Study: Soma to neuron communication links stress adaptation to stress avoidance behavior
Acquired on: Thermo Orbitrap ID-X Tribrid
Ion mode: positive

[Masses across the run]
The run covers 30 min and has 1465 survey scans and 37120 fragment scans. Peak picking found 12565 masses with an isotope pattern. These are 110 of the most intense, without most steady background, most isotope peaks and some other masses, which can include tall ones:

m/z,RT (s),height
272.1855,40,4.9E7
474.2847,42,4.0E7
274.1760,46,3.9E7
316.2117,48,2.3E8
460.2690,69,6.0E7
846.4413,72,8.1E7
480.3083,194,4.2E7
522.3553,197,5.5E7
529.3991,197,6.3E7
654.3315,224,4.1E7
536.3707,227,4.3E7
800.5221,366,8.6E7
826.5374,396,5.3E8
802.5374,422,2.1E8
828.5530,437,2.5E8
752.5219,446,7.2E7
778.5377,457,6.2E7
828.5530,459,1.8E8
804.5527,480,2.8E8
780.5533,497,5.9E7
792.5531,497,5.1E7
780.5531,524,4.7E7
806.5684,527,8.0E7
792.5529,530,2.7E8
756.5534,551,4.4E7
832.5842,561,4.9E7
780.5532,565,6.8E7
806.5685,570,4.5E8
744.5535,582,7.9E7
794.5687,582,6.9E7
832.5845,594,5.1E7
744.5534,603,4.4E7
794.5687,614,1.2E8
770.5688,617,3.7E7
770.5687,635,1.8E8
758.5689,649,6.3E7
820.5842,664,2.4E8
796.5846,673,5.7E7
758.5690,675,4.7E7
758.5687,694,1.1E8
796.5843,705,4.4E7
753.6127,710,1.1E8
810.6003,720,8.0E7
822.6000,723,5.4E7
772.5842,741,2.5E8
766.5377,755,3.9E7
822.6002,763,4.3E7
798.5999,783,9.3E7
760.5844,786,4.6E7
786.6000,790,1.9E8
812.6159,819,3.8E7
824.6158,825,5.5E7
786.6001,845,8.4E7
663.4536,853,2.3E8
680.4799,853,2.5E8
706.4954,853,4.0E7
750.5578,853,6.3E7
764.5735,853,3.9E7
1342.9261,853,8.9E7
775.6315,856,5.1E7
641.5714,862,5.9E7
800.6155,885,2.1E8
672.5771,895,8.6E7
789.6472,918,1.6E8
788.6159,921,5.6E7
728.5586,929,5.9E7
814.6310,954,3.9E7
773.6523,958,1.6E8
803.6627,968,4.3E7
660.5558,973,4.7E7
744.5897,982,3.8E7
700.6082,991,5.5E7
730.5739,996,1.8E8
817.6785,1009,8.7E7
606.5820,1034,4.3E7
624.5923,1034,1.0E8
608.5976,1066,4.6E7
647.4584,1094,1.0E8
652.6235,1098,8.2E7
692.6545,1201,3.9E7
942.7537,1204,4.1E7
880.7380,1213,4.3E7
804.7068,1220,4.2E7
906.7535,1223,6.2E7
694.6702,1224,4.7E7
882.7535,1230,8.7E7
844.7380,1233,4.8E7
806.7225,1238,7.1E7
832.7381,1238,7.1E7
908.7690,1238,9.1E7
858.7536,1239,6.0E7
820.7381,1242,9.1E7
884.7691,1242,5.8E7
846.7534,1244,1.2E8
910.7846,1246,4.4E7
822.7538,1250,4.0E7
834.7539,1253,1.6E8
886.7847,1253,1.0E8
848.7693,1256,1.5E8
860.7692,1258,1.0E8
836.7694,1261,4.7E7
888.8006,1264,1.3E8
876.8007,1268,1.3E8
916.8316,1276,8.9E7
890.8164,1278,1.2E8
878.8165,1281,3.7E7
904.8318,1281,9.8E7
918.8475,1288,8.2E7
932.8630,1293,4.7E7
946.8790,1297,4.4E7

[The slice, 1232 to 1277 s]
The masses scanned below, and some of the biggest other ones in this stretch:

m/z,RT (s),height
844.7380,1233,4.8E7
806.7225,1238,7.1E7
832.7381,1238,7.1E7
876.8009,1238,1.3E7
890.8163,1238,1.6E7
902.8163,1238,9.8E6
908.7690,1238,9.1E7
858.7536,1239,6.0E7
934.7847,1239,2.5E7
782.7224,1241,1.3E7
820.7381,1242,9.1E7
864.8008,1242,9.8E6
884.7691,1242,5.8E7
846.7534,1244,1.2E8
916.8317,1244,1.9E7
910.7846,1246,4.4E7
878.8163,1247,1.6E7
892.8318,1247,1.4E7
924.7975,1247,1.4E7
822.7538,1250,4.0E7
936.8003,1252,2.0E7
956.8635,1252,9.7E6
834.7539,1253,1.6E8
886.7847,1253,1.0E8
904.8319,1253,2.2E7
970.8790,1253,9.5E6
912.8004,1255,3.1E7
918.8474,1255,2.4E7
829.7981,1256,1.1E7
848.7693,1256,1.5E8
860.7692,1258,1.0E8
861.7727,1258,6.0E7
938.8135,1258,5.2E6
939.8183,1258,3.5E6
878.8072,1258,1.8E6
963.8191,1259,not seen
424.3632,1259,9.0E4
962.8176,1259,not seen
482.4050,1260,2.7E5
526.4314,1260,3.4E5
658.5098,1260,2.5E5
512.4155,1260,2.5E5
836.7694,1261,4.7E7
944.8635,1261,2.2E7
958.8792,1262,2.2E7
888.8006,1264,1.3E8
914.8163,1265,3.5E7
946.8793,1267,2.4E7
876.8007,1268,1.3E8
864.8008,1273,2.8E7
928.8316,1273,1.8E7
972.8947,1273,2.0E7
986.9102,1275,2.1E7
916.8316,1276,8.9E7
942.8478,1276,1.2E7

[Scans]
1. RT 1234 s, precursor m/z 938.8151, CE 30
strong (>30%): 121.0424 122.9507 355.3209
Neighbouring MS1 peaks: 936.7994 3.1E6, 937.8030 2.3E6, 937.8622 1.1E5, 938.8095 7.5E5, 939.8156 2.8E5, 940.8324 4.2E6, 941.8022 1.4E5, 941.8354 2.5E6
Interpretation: Ion formula probably C60H108NO6+. This scan alone may not settle the call.

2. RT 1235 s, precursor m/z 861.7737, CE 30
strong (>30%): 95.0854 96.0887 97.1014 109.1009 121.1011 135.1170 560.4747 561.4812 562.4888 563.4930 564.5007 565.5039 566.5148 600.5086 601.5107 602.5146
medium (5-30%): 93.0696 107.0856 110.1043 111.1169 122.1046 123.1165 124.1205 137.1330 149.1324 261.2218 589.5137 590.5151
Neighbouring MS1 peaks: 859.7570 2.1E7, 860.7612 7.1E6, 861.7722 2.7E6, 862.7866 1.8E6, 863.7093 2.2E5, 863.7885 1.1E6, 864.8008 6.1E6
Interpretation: Ion formula probably C54H102NO6+. The selected precursor is its M+1 isotope peak.

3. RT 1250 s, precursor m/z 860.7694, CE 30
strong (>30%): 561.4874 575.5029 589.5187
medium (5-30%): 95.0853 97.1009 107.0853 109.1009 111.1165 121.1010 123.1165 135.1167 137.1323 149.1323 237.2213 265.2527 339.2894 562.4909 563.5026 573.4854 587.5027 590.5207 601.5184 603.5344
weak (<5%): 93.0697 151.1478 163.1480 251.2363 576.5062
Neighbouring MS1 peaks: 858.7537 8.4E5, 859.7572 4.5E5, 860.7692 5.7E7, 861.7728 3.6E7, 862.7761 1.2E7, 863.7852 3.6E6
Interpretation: triacylglycerol; TG 51:3; C54H98O6; [M+NH4]+.
Fragment ions: 603.5344 C39H71O4+; 601.5184 C39H69O4+; 589.5187 C38H69O4+; 587.5027 C38H67O4+; 575.5029 C37H67O4+; 573.4854 C37H65O4+; 563.5026 C36H67O4+; 561.4874 C36H65O4+; 339.2894 C21H39O3+; 265.2527 C18H33O+; 251.2363 C17H31O+; 237.2213 C16H29O+; 163.1480 C12H19+; 151.1478 C11H19+; 149.1323 C11H17+; 137.1323 C10H17+; 135.1167 C10H15+; 123.1165 C9H15+; 121.1010 C9H13+; 111.1165 C8H15+; 109.1009 C8H13+; 107.0853 C8H11+; 97.1009 C7H13+; 95.0853 C7H11+; 93.0697 C7H9+

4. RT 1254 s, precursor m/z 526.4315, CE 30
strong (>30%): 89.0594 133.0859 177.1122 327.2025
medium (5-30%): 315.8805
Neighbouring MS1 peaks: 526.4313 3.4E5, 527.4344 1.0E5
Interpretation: Likely formula C27H56O8 ([M+NH4]+, ion C27H60NO8+). (p = 0.98). Likely class: Organooxygen compounds.
Candidates for C27H56O8 [M+NH4]+, with the chance of each: 0.19 CCCCCCCCCCCCCOCCOCCOCCOCCOCCOCCOCCO; 0.10 CCCCCCCCCCCC(C)OCCOCCOCCOCCOCCOCCOCCO (in silico); 0.71 other

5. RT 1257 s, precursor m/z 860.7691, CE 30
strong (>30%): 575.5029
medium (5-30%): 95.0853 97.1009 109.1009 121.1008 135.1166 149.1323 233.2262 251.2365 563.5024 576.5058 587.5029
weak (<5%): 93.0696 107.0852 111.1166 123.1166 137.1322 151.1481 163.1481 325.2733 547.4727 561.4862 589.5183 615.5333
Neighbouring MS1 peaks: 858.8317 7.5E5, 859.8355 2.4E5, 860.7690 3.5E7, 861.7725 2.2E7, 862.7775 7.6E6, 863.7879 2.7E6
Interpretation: Level 3: TG 51:3 | C54H98O6 | [M+NH4]+.
Fragment ions: 587.5029 C38H67O4+; 575.5029 C37H67O4+; 563.5024 C36H67O4+; 325.2733 C20H37O3+; 251.2365 C17H31O+; 233.2262 C17H29+; 149.1323 C11H17+; 135.1166 C10H15+; 123.1166 C9H15+; 121.1008 C9H13+; 109.1009 C8H13+; 97.1009 C7H13+; 95.0853 C7H11+

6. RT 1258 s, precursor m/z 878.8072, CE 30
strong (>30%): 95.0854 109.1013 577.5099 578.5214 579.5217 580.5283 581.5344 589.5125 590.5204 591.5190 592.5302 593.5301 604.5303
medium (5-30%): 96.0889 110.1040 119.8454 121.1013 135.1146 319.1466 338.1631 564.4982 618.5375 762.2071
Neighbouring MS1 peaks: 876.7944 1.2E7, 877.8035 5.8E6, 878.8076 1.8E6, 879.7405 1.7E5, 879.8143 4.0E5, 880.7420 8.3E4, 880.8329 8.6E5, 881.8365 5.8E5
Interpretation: Ion formula probably C55H106NO6+. The selected precursor is its M+2 isotope peak. (p = 0.86)

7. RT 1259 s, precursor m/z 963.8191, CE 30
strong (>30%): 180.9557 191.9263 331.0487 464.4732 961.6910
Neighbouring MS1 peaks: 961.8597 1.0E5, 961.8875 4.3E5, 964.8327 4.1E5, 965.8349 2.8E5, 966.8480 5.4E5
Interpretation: Ion formula probably C62H108NO6+. The selected precursor is its M+1 isotope peak.

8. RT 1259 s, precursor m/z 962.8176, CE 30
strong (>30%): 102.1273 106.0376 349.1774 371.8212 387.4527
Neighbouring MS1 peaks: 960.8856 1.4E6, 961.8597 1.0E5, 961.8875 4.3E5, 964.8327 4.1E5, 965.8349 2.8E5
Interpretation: Ion formula probably C62H108NO6+.

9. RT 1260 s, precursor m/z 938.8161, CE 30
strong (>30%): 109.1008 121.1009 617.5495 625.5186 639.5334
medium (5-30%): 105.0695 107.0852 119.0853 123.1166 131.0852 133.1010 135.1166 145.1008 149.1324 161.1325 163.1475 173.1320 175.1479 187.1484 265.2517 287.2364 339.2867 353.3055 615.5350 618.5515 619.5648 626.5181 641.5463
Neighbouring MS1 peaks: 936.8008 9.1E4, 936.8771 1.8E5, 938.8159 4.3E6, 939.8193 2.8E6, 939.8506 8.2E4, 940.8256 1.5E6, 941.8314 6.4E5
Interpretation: Lipid: TG 57:6 (C60H104O6, [M+NH4]+).
Fragment ions: 639.5334 C42H71O4+; 625.5186 C41H69O4+; 619.5648 C40H75O4+; 617.5495 C40H73O4+; 615.5350 C40H71O4+; 287.2364 C20H31O+; 265.2517 C18H33O+; 187.1484 C14H19+; 175.1479 C13H19+; 173.1320 C13H17+; 163.1475 C12H19+; 161.1325 C12H17+; 149.1324 C11H17+; 145.1008 C11H13+; 135.1166 C10H15+; 133.1010 C10H13+; 131.0852 C10H11+; 123.1166 C9H15+; 121.1009 C9H13+; 119.0853 C9H11+; 109.1008 C8H13+; 107.0852 C8H11+; 105.0695 C8H9+

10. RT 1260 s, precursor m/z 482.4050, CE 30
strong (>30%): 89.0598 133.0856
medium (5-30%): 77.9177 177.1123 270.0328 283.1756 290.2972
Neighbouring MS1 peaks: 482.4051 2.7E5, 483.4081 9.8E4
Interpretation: Likely formula C25H52O7 ([M+NH4]+, ion C25H56NO7+). (p = 0.91). Likely class: Organooxygen compounds.
Candidates for C25H52O7 [M+NH4]+, with the chance of each: 0.28 CCCCCCCCCCCCCOCCOCCOCCOCCOCCOCCO; 0.06 CCCCCCCCCCCC(C)OCCOCCOCCOCCOCCOCCO (in silico); 0.66 other

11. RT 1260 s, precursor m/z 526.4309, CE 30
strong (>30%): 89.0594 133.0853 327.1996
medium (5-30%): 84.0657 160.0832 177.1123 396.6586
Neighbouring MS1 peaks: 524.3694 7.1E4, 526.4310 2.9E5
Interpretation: Likely formula C27H56O8 ([M+NH4]+, ion C27H60NO8+). (p = 0.97). Likely class: Organooxygen compounds.
Candidates for C27H56O8 [M+NH4]+, with the chance of each: 0.19 CCCCCCCCCCCCCOCCOCCOCCOCCOCCOCCOCCO; 0.10 CCCCCCCCCCCC(C)OCCOCCOCCOCCOCCOCCOCCO (in silico); 0.71 other

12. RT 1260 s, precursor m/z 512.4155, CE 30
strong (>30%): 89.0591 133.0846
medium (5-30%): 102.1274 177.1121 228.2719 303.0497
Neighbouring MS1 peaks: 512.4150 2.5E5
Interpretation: Ion formula C26H58NO8+; adduct and structure open.

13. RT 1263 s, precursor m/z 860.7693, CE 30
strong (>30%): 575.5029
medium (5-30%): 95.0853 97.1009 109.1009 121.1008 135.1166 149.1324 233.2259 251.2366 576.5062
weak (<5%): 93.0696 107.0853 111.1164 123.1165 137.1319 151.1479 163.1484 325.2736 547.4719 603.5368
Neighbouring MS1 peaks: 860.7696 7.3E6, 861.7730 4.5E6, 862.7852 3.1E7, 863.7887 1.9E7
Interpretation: [M+NH4]+ of TG 51:3, C54H98O6 (rule-based lipid annotation). Only the total of carbons and double bonds is known.
Fragment ions: 575.5029 C37H67O4+; 325.2736 C20H37O3+; 251.2366 C17H31O+; 233.2259 C17H29+; 149.1324 C11H17+; 135.1166 C10H15+; 121.1008 C9H13+; 109.1009 C8H13+; 97.1009 C7H13+; 95.0853 C7H11+

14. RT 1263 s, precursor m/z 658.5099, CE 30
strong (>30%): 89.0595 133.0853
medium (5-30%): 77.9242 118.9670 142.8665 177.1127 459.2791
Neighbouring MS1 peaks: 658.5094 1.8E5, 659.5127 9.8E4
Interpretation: Likely formula C33H68O11 ([M+NH4]+, ion C33H72NO11+). (p = 0.77). Likely class: Organooxygen compounds.
Fragment ions: 459.2791 C20H43O11+; 177.1127 C8H17O4+; 133.0853 C6H13O3+; 89.0595 C4H9O2+
Candidates for C33H68O11 [M+NH4]+, with the chance of each: 0.23 C13-Alcohol-10-ethoxylate, CCCCCCCCCCCCCOCCOCCOCCOCCOCCOCCOCCOCCOCCOCCO; 0.20 CCCCCCCCCCCC(C)OCCOCCOCCOCCOCCOCCOCCOCCOCCOCCO; 0.05 CC(C)CCCCCCCCCCOCCOCCOCCOCCOCCOCCOCCOCCOCCOCCO; 0.52 other

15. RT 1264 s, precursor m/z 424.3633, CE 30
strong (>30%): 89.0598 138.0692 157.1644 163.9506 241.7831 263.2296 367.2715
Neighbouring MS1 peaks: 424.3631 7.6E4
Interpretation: Ion formula C22H50NO6+; adduct and structure open. This scan alone may not settle the call. Much of the strong signal is not assigned to this ion.

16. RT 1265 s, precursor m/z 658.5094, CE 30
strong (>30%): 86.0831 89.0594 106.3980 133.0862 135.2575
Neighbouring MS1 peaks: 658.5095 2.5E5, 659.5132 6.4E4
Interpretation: [M+NH4]+ of C33H68O11; a weak lead is C13-Alcohol-10-ethoxylate, CCCCCCCCCCCCCOCCOCCOCCOCCOCCOCCOCCOCCOCCOCCO or something close to it. (p = 0.51).
Fragment ions: 133.0862 C6H13O3+; 89.0594 C4H9O2+
Candidates for C33H68O11 [M+NH4]+, with the chance of each: 0.28 C13-Alcohol-10-ethoxylate, CCCCCCCCCCCCCOCCOCCOCCOCCOCCOCCOCCOCCOCCOCCO; 0.72 other

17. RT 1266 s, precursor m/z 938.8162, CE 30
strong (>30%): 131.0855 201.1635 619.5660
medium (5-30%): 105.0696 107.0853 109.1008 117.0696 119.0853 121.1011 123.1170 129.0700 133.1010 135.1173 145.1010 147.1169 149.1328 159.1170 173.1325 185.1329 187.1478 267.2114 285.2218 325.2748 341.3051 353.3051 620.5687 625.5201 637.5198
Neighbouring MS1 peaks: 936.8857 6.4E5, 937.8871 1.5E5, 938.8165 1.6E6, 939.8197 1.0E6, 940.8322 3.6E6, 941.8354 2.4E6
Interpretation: Likely formula C60H104O6 ([M+NH4]+, ion C60H108NO6+). (p = 1.00). Likely class: Glycerolipids.
Fragment ions: 619.5660 C40H75O4+; 353.3051 C22H41O3+; 341.3051 C21H41O3+; 201.1635 C15H21+; 187.1478 C14H19+; 185.1329 C14H17+; 173.1325 C13H17+; 159.1170 C12H15+; 149.1328 C11H17+; 147.1169 C11H15+; 145.1010 C11H13+; 135.1173 C10H15+; 133.1010 C10H13+; 131.0855 C10H11+; 129.0700 C10H9+; 123.1170 C9H15+; 121.1011 C9H13+; 119.0853 C9H11+; 117.0696 C9H9+; 109.1008 C8H13+; 107.0853 C8H11+; 105.0696 C8H9+

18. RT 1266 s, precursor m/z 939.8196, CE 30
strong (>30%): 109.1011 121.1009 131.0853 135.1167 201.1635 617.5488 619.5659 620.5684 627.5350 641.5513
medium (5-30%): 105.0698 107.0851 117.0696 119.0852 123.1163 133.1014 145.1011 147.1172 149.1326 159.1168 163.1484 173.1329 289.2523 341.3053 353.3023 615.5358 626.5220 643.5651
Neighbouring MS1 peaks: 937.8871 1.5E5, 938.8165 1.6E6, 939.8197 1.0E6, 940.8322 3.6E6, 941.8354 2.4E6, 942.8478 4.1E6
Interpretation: Ion formula probably C60H108NO6+.

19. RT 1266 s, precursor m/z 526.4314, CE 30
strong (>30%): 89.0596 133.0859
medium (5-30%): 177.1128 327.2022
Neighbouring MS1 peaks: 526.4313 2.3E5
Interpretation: Likely formula C27H56O8 ([M+NH4]+, ion C27H60NO8+). (p = 0.99). Likely class: Organooxygen compounds.
Candidates for C27H56O8 [M+NH4]+, with the chance of each: 0.19 CCCCCCCCCCCCCOCCOCCOCCOCCOCCOCCOCCO; 0.10 CCCCCCCCCCCC(C)OCCOCCOCCOCCOCCOCCOCCO (in silico); 0.71 other

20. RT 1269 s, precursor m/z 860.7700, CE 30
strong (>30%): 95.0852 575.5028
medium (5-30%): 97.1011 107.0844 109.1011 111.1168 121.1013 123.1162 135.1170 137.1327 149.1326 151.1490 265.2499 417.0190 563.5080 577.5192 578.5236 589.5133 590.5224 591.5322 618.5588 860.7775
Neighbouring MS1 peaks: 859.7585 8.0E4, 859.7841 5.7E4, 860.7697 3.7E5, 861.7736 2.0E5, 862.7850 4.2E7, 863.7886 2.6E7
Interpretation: Lipid: TG 51:3 (C54H98O6, [M+NH4]+).
Fragment ions: 860.7775 precursor; 591.5322 C38H71O4+; 577.5192 C37H69O4+; 575.5028 C37H67O4+; 149.1326 C11H17+; 137.1327 C10H17+; 135.1170 C10H15+; 123.1162 C9H15+; 121.1013 C9H13+; 111.1168 C8H15+; 109.1011 C8H13+; 107.0844 C8H11+; 97.1011 C7H13+; 95.0852 C7H11+

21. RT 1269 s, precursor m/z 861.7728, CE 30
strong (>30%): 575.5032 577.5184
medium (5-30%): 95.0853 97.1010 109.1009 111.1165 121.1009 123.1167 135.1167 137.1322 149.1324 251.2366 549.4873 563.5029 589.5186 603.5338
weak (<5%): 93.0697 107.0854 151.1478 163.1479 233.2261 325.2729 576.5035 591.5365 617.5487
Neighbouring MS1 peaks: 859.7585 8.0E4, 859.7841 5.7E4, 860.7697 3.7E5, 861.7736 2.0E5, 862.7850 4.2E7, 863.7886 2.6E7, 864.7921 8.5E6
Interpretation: Ion formula probably C54H102NO6+.

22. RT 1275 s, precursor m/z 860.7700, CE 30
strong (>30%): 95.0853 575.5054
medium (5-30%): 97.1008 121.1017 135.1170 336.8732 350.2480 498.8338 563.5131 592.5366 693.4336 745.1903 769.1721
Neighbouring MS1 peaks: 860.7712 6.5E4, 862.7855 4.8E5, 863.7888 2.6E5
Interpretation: Lipid: TG 51:3 (C54H98O6, [M+NH4]+).
Fragment ions: 350.2480 C24H32NO+; 135.1170 C10H15+; 121.1017 C9H13+; 97.1008 C7H13+; 95.0853 C7H11+

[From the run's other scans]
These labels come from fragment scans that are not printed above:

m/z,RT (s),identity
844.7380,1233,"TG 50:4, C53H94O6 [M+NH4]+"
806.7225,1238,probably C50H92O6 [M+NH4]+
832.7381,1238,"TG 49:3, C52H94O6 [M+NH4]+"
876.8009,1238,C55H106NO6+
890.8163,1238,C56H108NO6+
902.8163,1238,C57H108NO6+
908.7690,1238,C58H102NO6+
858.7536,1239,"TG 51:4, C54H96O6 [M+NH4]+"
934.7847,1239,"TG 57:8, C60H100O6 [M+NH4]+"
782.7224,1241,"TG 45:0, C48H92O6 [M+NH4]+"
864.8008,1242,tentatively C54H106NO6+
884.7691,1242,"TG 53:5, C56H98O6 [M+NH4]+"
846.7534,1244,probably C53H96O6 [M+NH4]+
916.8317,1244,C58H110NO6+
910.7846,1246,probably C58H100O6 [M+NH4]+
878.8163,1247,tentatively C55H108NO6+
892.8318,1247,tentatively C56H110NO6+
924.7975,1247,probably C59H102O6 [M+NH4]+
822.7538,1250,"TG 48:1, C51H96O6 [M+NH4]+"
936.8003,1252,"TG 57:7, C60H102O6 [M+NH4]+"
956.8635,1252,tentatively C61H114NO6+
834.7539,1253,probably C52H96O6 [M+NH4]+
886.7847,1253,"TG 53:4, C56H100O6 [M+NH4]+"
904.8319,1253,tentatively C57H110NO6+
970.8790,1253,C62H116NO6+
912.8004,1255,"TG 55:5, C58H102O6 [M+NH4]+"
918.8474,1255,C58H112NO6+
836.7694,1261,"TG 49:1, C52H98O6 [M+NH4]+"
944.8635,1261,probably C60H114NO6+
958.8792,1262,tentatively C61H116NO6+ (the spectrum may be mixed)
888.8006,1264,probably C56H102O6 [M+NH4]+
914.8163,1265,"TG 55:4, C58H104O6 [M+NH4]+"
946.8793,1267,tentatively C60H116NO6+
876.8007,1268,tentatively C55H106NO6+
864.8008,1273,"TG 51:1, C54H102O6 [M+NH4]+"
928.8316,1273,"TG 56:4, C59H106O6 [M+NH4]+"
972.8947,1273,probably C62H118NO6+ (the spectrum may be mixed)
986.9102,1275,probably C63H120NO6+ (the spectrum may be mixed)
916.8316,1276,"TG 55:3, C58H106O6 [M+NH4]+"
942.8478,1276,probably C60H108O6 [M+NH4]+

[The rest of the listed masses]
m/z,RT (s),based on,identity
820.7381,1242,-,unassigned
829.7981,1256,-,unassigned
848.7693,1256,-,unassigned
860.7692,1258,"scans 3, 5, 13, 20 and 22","TG 51:3, C54H98O6 [M+NH4]+"
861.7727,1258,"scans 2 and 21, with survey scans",probably an isotope peak of 860.7692
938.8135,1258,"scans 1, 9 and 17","TG 57:6, C60H104O6 [M+NH4]+"
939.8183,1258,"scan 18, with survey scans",probably an isotope peak of 938.8135
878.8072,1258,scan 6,perhaps an isotope peak of C55H106NO6+
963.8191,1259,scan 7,"perhaps an isotope peak of C62H108NO6+ (not in the survey scan, so doubtful)"
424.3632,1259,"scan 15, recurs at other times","probably C22H50NO6+ (the spectrum may be mixed) (perhaps background, or a peak's tail)"
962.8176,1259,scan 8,"tentatively C62H108NO6+ (not in the survey scan, so doubtful)"
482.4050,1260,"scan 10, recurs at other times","probably C25H52O7 [M+NH4]+ (perhaps background, or a peak's tail)"
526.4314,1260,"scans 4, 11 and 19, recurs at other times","probably C27H56O8 [M+NH4]+ (perhaps background, or a peak's tail)"
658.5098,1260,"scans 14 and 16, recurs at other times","tentatively C13-Alcohol-10-ethoxylate or an isomer, C33H68O11 [M+NH4]+, usually a lab contaminant (perhaps background, or a peak's tail)"
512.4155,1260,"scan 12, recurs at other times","probably C26H58NO8+ (perhaps background, or a peak's tail)"